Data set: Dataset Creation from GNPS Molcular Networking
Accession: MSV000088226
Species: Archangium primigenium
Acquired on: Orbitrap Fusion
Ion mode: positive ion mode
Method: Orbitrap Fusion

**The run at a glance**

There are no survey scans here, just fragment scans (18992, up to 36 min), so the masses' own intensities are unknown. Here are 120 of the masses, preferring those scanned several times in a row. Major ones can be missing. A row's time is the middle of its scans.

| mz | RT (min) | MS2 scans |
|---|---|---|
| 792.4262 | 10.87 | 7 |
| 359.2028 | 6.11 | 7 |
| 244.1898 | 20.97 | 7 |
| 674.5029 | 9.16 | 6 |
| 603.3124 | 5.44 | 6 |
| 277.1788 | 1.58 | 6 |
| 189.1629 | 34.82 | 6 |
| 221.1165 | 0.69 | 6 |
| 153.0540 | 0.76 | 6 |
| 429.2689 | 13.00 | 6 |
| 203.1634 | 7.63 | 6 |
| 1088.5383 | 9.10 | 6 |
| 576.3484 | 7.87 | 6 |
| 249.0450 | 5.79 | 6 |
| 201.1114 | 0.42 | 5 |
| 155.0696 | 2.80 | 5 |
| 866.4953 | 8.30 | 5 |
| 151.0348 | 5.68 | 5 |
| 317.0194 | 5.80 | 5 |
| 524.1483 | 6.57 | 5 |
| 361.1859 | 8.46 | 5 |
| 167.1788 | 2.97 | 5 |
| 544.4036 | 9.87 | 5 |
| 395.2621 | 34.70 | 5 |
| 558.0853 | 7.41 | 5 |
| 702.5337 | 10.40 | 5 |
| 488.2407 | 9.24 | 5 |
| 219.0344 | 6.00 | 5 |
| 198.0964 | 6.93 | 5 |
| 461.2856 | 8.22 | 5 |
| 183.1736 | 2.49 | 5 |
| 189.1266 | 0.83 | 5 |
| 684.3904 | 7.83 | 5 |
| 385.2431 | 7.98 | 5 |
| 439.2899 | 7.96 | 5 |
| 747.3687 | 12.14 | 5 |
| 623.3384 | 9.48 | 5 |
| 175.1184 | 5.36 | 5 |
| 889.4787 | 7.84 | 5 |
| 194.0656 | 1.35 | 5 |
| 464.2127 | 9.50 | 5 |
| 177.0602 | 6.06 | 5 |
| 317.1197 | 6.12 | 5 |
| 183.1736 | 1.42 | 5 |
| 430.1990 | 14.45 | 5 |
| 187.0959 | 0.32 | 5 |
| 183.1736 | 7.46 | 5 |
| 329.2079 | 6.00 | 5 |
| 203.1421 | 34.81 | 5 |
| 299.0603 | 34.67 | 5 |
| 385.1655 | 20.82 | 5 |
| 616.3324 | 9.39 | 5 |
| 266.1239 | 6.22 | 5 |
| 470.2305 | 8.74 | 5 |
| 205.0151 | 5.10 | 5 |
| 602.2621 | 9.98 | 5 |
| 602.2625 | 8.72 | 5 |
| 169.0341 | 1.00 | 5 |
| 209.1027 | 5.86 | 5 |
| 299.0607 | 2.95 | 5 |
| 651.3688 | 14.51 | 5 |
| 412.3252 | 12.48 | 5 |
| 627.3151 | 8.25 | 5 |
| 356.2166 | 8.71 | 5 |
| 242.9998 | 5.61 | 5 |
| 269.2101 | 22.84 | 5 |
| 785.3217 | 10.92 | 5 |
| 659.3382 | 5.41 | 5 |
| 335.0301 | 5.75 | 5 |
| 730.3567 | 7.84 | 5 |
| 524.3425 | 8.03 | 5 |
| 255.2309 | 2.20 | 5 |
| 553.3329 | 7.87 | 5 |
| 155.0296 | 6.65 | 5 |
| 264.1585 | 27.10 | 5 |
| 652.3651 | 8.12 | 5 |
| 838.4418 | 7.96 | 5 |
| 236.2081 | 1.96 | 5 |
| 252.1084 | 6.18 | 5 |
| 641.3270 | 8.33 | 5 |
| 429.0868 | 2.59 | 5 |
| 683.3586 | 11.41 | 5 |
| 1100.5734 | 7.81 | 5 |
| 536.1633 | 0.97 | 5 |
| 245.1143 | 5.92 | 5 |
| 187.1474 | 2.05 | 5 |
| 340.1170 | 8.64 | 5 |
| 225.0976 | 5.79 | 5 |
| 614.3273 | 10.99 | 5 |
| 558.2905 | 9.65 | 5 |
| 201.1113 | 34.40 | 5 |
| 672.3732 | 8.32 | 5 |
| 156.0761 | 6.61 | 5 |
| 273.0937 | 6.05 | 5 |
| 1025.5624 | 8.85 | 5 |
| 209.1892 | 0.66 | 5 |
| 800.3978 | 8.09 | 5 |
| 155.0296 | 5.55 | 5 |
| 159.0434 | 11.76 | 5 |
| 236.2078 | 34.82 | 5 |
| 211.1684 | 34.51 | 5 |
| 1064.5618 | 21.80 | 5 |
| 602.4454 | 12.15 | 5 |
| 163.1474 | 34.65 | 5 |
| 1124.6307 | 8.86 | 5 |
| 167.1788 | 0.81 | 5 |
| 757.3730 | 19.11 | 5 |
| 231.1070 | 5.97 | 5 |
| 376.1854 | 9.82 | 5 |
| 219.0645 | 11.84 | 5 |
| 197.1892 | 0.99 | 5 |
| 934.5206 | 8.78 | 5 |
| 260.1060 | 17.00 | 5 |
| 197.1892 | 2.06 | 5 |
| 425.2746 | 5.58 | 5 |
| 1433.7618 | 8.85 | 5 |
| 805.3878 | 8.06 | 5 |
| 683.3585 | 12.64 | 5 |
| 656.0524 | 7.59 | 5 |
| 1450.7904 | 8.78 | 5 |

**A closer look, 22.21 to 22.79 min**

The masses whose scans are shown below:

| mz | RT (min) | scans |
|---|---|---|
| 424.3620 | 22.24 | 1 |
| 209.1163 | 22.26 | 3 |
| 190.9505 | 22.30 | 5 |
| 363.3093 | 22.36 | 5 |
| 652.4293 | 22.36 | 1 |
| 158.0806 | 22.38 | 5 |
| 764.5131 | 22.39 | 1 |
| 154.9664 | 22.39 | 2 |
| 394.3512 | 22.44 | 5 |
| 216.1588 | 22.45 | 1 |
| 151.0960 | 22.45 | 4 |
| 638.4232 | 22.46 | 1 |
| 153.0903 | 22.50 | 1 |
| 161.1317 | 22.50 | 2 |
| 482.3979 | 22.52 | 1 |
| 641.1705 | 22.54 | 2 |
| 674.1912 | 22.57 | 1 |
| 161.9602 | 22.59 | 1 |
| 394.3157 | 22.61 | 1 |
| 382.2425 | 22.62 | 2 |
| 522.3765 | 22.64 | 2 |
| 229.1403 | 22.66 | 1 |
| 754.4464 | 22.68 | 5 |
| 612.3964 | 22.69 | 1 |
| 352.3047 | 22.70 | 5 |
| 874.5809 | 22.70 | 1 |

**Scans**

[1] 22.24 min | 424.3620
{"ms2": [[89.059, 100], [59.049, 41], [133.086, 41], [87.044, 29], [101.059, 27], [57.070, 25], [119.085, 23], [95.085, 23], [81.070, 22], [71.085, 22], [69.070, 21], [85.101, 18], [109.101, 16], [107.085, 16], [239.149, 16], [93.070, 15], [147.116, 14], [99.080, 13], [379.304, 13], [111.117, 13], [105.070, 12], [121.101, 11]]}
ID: Ion formula probably C22H50NO6+. Estimated probability 0.57.
Annotated peaks:
  379.304 C20H43O6+ (loss of C2H7N)
  239.149 C10H23O6+
  147.116 C11H15+
  121.101 C9H13+
  119.085 C9H11+
  111.117 C8H15+
  109.101 C8H13+
  107.085 C8H11+
  105.070 C8H9+
  101.059 C5H9O2+
  99.080 C6H11O+
  95.085 C7H11+
  93.070 C7H9+
  87.044 C4H7O2+
  85.101 C6H13+
  81.070 C6H9+
  71.085 C5H11+
  69.070 C5H9+
  59.049 C3H7O+
  57.070 C4H9+

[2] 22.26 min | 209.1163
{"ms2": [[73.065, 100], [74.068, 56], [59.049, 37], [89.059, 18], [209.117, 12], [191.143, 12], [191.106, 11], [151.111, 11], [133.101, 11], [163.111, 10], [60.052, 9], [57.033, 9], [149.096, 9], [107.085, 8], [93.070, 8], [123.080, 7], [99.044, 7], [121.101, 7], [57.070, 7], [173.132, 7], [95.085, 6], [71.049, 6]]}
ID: Ion C12H17O3+, likely [M+H]+ of C12H16O3; structure open. Estimated probability 0.86.
Annotated peaks:
  209.117 precursor
  191.106 C12H15O2+ (loss of H2O)
  163.111 C11H15O+ (loss of CH2O2)
  151.111 C10H15O+ (loss of C2H2O2)
  149.096 C10H13O+ (loss of C2H4O2)
  133.101 C10H13+ (loss of C2H4O3)
  123.080 C8H11O+ (loss of C4H6O2)
  121.101 C9H13+ (loss of C3H4O3)
  107.085 C8H11+
  99.044 C5H7O2+
  95.085 C7H11+
  93.070 C7H9+
  73.065 C4H9O+
  71.049 C4H7O+
  59.049 C3H7O+
  57.070 C4H9+
  57.033 C3H5O+

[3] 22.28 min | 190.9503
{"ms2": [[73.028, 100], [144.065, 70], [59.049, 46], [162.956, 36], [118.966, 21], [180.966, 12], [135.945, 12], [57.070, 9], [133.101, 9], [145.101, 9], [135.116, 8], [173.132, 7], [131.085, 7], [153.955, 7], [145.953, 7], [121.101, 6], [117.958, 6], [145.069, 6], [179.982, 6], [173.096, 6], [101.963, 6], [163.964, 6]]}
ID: Losses from the precursor: CO to 162.956. Formula: undetermined. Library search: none.

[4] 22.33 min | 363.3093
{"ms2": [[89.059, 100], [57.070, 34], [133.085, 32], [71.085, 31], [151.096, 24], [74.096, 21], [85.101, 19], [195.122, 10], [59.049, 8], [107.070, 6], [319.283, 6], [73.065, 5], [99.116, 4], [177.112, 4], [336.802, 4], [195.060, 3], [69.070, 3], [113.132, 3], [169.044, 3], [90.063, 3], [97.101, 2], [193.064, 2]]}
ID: [M+H]+ of C20H42O5; a weak lead is 2-[2-[2-[2-(5-methylundecoxy)ethoxy]ethoxy]ethoxy]ethanol, CCCCCCC(C)CCCCOCCOCCOCCOCCO or something close to it. Estimated probability 0.52.
Annotated peaks:
  319.283 C18H39O4+ (loss of C2H4O)
  195.122 C8H19O5+
  151.096 C6H15O4+
  107.070 C4H11O3+
  85.101 C6H13+
  73.065 C4H9O+
  71.085 C5H11+
  59.049 C3H7O+
  57.070 C4H9+

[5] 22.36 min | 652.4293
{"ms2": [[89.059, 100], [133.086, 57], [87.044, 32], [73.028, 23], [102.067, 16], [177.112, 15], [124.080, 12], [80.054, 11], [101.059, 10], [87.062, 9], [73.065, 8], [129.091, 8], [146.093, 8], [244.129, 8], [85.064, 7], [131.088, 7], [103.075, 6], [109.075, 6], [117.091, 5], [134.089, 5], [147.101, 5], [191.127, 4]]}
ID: Low-mass fragments fit 133.086 C6H13O3+, 129.091 C7H13O2+, 117.091 C6H13O2+, 103.075 C5H11O2+, 101.059 C5H9O2+, 89.059 C4H9O2+, 87.044 C4H7O2+, 85.064 C5H9O+, 73.065 C4H9O+, 73.028 C3H5O2+. Often a marker: 133.086 (polyethylene glycol unit), 89.059 (polyethylene glycol unit); isomers are possible. Formula: undetermined. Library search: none.

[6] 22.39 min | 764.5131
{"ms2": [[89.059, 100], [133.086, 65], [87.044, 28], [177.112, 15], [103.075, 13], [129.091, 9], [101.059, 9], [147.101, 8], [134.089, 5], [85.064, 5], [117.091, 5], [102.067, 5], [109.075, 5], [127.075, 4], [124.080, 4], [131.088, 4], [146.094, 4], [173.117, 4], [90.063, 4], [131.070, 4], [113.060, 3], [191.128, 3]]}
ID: Low-mass fragments fit 147.101 C7H15O3+, 133.086 C6H13O3+, 129.091 C7H13O2+, 103.075 C5H11O2+, 101.059 C5H9O2+, 89.059 C4H9O2+, 87.044 C4H7O2+. Often a marker: 133.086 (polyethylene glycol unit), 89.059 (polyethylene glycol unit); isomers are possible. Formula: undetermined. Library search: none.

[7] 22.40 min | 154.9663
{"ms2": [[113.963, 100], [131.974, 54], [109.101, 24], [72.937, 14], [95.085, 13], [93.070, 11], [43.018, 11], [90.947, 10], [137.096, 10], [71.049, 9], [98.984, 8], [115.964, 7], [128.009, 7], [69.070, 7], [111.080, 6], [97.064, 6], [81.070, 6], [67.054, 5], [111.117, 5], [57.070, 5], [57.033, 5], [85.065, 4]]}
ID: Likely iron adduct ion: FeC4H5NO2+. Estimated probability 0.97.

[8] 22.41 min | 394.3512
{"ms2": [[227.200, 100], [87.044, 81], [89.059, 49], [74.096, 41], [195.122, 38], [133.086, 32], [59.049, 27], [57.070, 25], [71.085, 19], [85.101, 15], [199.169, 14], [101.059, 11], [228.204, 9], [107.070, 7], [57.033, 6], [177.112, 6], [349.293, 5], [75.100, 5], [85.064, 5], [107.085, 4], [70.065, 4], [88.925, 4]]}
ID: Ion formula probably C21H48NO5+. Estimated probability 0.84.
Annotated peaks:
  349.293 C19H41O5+ (loss of C2H7N)
  199.169 C12H23O2+
  195.122 C8H19O5+
  107.085 C8H11+
  107.070 C4H11O3+
  101.059 C5H9O2+
  87.044 C4H7O2+
  85.101 C6H13+
  85.064 C5H9O+
  71.085 C5H11+
  59.049 C3H7O+
  57.070 C4H9+
  57.033 C3H5O+

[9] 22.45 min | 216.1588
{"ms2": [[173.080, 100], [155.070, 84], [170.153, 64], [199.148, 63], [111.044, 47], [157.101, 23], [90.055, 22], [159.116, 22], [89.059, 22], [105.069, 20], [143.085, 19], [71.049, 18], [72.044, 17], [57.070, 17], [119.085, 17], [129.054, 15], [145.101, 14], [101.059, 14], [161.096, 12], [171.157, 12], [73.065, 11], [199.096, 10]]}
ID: Ion C11H22NO3+, likely [M+H]+ of C11H21NO3; structure open. Some main peaks are unassigned, so the spectrum may be mixed.

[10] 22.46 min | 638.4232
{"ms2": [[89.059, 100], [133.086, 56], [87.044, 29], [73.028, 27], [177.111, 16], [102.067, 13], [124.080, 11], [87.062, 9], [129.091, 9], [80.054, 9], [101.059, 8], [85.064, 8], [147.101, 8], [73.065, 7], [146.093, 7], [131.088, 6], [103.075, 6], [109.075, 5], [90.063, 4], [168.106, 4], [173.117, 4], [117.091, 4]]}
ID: Ion formula probably C35H60NO9+. The call may need more than this one scan. Estimated probability 0.80.
Annotated peaks:
  173.117 C9H17O3+
  147.101 C7H15O3+
  129.091 C7H13O2+
  117.091 C6H13O2+
  103.075 C5H11O2+
  101.059 C5H9O2+
  87.044 C4H7O2+
  85.064 C5H9O+
  73.065 C4H9O+
  73.028 C3H5O2+

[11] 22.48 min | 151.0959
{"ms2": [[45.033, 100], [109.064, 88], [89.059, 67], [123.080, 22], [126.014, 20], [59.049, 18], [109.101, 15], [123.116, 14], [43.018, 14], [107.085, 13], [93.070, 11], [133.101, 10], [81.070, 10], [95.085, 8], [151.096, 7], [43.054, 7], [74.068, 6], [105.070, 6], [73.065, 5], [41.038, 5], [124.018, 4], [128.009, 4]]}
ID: Ion C6H15O4+, likely [M+H]+ of C6H14O4; structure open.

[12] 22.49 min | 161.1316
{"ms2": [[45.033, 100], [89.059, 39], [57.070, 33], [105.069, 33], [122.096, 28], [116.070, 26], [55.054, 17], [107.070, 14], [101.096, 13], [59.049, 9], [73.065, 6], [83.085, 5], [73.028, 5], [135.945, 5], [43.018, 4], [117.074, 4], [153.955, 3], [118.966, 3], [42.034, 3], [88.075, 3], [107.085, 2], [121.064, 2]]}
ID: Ion formula probably C12H17+. The call may need more than this one scan. Some main peaks are unassigned, so the spectrum may be mixed.

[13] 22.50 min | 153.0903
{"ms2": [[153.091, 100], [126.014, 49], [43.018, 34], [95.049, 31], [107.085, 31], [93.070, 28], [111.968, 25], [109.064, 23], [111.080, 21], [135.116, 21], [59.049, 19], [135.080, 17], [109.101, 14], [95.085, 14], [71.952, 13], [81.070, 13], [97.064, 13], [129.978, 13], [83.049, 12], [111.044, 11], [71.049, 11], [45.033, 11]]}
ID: Ion C9H13O2+, likely [M+H]+ of C9H12O2; structure open. Estimated probability 0.94.
Annotated peaks:
  153.091 precursor
  135.080 C9H11O+ (loss of H2O)
  111.080 C7H11O+ (loss of C2H2O)
  111.044 C6H7O2+ (loss of C3H6)
  109.101 C8H13+ (loss of CO2)
  109.064 C7H9O+ (loss of C2H4O)
  107.085 C8H11+ (loss of CH2O2)
  97.064 C6H9O+ (loss of C3H4O)
  95.085 C7H11+ (loss of C2H2O2)
  95.049 C6H7O+ (loss of C3H6O)
  93.070 C7H9+ (loss of C2H4O2)
  83.049 C5H7O+ (loss of C4H6O)
  81.070 C6H9+ (loss of C3H4O2)
  71.049 C4H7O+ (loss of C5H6O)
  59.049 C3H7O+ (loss of C6H6O)
  45.033 C2H5O+
  43.018 C2H3O+

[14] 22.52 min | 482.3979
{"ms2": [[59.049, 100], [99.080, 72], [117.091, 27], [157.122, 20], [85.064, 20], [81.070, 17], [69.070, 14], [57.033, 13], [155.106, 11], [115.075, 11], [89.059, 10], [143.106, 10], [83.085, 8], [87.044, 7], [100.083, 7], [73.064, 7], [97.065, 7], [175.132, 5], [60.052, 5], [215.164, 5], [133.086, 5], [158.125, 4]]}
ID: Ranked ion formulas (unconfirmed): C32H52NO2+ 0.72. Assuming C32H52NO2+: fragments: 157.122 C9H17O2+, 155.106 C9H15O2+, 143.106 C8H15O2+, 117.091 C6H13O2+, 115.075 C6H11O2+, 99.080 C6H11O+, 97.065 C6H9O+, 87.044 C4H7O2+, 85.064 C5H9O+, 83.085 C6H11+, 81.070 C6H9+, 73.064 C4H9O+, 69.070 C5H9+, 59.049 C3H7O+, 57.033 C3H5O+. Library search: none.

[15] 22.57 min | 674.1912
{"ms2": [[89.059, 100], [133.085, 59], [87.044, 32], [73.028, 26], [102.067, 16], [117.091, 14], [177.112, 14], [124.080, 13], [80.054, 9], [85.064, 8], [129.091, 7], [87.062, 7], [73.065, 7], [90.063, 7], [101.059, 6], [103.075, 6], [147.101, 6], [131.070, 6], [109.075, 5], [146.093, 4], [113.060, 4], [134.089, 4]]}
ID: Ranked ion formulas (unconfirmed): C28H36NO18+ 0.50. If right, neutral C28H32O18, [M+NH4]+. Assuming C28H36NO18+: assigned ions: 177.112 C8H17O4+, 147.101 C7H15O3+, 133.085 C6H13O3+, 131.070 C6H11O3+, 129.091 C7H13O2+, 117.091 C6H13O2+, 103.075 C5H11O2+, 101.059 C5H9O2+, 89.059 C4H9O2+, 87.044 C4H7O2+, 85.064 C5H9O+, 73.065 C4H9O+, 73.028 C3H5O2+. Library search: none.

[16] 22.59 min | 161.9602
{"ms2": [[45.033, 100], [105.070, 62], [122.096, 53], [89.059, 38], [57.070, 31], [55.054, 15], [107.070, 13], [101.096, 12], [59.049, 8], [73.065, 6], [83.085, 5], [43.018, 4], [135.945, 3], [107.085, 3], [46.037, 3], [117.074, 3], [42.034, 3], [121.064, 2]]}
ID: Formula: undetermined. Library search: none.

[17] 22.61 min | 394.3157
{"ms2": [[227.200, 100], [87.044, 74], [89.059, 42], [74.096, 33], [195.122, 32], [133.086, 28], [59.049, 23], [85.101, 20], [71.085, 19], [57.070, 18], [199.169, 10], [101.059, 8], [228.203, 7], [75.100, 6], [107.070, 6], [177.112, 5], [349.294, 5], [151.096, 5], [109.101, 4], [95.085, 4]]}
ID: Ion formula probably C20H44NO6+. Estimated probability 0.84.
Annotated peaks:
  349.294 C19H41O5+ (loss of CH3NO)
  199.169 C12H23O2+
  195.122 C8H19O5+
  177.112 C8H17O4+
  151.096 C6H15O4+
  133.086 C6H13O3+
  107.070 C4H11O3+
  101.059 C5H9O2+
  89.059 C4H9O2+
  87.044 C4H7O2+
  85.101 C6H13+
  71.085 C5H11+
  59.049 C3H7O+
  57.070 C4H9+

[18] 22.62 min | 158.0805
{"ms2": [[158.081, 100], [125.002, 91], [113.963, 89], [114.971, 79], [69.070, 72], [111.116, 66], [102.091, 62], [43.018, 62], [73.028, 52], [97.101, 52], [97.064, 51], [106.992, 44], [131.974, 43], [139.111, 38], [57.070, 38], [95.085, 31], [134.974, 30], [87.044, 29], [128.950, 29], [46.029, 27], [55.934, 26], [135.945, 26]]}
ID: Ion formula probably C7H12NO3+. The call may need more than this one scan.

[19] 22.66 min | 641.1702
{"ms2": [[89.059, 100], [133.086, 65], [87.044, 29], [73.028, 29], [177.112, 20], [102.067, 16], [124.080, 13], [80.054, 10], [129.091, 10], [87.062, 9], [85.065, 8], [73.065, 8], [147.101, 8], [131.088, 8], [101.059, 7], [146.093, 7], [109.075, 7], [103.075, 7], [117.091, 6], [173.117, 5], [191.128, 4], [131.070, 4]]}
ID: Low-mass fragments fit 147.101 C7H15O3+, 133.086 C6H13O3+, 129.091 C7H13O2+, 117.091 C6H13O2+, 103.075 C5H11O2+, 101.059 C5H9O2+, 89.059 C4H9O2+, 87.044 C4H7O2+, 85.065 C5H9O+, 73.065 C4H9O+, 73.028 C3H5O2+. Often a marker: 133.086 (polyethylene glycol unit), 89.059 (polyethylene glycol unit); isomers are possible. Ranked ion formulas (unconfirmed): C28H33O17+ 0.48. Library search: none.

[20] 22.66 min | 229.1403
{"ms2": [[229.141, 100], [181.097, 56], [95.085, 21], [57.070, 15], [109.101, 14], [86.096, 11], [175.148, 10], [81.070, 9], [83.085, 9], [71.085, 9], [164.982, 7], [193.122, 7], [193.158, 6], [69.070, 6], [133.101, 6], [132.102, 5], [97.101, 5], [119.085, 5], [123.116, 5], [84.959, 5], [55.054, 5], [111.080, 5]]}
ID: Low-mass fragments fit 86.096 C5H12N+, 71.085 C5H11+, 57.070 C4H9+. Often a marker: 86.096 (leucine or isoleucine immonium); isomers are possible. Formula: undetermined. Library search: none.

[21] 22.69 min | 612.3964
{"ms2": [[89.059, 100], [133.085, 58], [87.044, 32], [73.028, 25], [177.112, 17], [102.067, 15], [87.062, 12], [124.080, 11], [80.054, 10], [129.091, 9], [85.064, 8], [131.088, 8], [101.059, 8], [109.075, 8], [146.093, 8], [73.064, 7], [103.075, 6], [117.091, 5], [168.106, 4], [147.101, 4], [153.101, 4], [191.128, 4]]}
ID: Low-mass fragments fit 133.085 C6H13O3+, 129.091 C7H13O2+, 103.075 C5H11O2+, 101.059 C5H9O2+, 89.059 C4H9O2+, 87.044 C4H7O2+, 85.064 C5H9O+, 73.064 C4H9O+, 73.028 C3H5O2+. Often a marker: 133.085 (polyethylene glycol unit), 89.059 (polyethylene glycol unit); isomers are possible. Formula: undetermined. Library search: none.

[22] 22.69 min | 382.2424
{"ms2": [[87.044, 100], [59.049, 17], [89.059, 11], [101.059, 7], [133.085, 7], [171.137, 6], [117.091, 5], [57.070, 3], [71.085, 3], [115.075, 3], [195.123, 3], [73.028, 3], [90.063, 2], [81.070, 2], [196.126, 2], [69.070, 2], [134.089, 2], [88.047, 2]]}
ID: Ranked ion formulas (unconfirmed): C17H36NO8+ 0.53. If right, neutral C17H32O8, [M+NH4]+. Assuming C17H36NO8+: peaks explained: 171.137 C10H19O2+, 133.085 C6H13O3+, 117.091 C6H13O2+, 101.059 C5H9O2+, 89.059 C4H9O2+, 87.044 C4H7O2+, 59.049 C3H7O+. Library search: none.

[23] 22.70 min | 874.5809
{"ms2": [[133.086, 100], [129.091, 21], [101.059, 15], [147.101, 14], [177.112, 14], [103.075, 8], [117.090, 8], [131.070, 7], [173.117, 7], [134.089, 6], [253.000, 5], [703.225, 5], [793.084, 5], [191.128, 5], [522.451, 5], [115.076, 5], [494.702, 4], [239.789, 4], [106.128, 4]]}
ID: Low-mass fragments fit 173.117 C9H17O3+, 147.101 C7H15O3+, 133.086 C6H13O3+, 131.070 C6H11O3+, 129.091 C7H13O2+, 117.090 C6H13O2+, 103.075 C5H11O2+, 101.059 C5H9O2+. Often a marker: 133.086 (polyethylene glycol unit); isomers are possible. Formula: undetermined. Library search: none.

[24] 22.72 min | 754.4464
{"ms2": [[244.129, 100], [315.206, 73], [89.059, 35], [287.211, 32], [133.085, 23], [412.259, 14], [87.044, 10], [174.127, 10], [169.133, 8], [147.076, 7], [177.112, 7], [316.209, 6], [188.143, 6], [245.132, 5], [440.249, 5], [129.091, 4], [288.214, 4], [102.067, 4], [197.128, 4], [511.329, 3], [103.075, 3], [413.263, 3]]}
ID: Low-mass fragments fit 174.127 C12H16N+, 169.133 C9H17N2O+, 147.076 C5H11N2O3+, 133.085 C6H13O3+, 89.059 C4H9O2+, 87.044 C4H7O2+. Often a marker: 133.085 (polyethylene glycol unit), 89.059 (polyethylene glycol unit); isomers are possible. Formula: undetermined. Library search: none.

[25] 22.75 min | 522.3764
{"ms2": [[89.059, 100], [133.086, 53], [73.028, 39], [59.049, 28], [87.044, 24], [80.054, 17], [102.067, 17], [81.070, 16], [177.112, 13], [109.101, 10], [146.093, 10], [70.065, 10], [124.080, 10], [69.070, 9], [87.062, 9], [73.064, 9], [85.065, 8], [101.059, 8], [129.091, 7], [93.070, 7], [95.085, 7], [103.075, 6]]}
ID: Ranked ion formulas (unconfirmed): C30H52NO6+ 0.70. Assuming C30H52NO6+: assigned ions: 129.091 C7H13O2+, 109.101 C8H13+, 103.075 C5H11O2+, 101.059 C5H9O2+, 95.085 C7H11+, 93.070 C7H9+, 87.044 C4H7O2+, 85.065 C5H9O+, 81.070 C6H9+, 73.064 C4H9O+, 73.028 C3H5O2+, 70.065 C4H8N+, 69.070 C5H9+, 59.049 C3H7O+. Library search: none.

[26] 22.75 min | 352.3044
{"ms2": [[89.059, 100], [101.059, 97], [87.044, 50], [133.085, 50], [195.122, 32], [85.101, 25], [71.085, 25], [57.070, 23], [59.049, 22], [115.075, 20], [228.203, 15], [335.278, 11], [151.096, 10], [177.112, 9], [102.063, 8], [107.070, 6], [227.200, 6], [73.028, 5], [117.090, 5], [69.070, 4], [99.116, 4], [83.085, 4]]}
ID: [M+NH4]+ of C18H38O5; a weak lead is 2-[2-[2-(2-decoxyethoxy)ethoxy]ethoxy]ethanol, CCCCCCCCCCOCCOCCOCCOCCO or something close to it. Estimated probability 0.51.
Annotated peaks:
  335.278 C18H39O5+ (loss of NH3)
  195.122 C8H19O5+
  151.096 C6H15O4+
  117.090 C6H13O2+
  115.075 C6H11O2+
  107.070 C4H11O3+
  101.059 C5H9O2+
  99.116 C7H15+
  87.044 C4H7O2+
  85.101 C6H13+
  73.028 C3H5O2+
  71.085 C5H11+
  69.070 C5H9+
  59.049 C3H7O+
  57.070 C4H9+

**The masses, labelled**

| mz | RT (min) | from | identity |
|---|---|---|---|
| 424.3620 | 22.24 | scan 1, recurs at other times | tentatively C22H50NO6+ (perhaps background, or a peak's tail) |
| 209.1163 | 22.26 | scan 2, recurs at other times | probably C12H16O3 [M+H]+ (perhaps background, or a peak's tail) |
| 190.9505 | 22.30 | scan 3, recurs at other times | unlabelled (perhaps background, or a peak's tail) |
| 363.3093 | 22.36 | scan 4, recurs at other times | tentatively 2-[2-[2-[2-(5-methylundecoxy)ethoxy]ethoxy]ethoxy]ethanol or an isomer, C20H42O5 [M+H]+, usually a lab contaminant (perhaps background, or a peak's tail) |
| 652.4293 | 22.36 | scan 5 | unlabelled |
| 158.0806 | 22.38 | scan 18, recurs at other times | tentatively C7H12NO3+ (perhaps background, or a peak's tail) |
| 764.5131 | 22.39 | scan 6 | unlabelled |
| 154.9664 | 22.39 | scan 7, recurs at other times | probably an iron adduct ion (perhaps background, or a peak's tail) |
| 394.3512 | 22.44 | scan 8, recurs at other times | tentatively C21H48NO5+ (perhaps background, or a peak's tail) |
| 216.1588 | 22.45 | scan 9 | probably C11H21NO3 [M+H]+ (the spectrum may be mixed) |
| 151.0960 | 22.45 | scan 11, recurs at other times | probably C6H14O4 [M+H]+ (perhaps background, or a peak's tail) |
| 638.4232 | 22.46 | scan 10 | tentatively C35H60NO9+ |
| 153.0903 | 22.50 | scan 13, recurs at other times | probably C9H12O2 [M+H]+ (perhaps background, or a peak's tail) |
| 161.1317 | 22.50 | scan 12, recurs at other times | tentatively C12H17+ (the spectrum may be mixed) (perhaps background, or a peak's tail) |
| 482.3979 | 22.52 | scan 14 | unlabelled |
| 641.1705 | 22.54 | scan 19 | unlabelled |
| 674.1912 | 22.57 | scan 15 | unlabelled |
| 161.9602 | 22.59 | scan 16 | unlabelled |
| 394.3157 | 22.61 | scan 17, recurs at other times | tentatively C20H44NO6+ (perhaps background, or a peak's tail) |
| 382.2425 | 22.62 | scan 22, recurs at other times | unlabelled (perhaps background, or a peak's tail) |
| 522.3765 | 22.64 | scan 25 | unlabelled |
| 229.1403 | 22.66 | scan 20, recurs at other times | unlabelled (perhaps background, or a peak's tail) |
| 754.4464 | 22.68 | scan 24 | unlabelled |
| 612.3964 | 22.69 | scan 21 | unlabelled |
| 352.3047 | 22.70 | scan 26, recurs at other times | tentatively 2-[2-[2-(2-decoxyethoxy)ethoxy]ethoxy]ethanol or an isomer, C18H38O5 [M+NH4]+, usually a lab contaminant (perhaps background, or a peak's tail) |
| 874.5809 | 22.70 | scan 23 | unlabelled |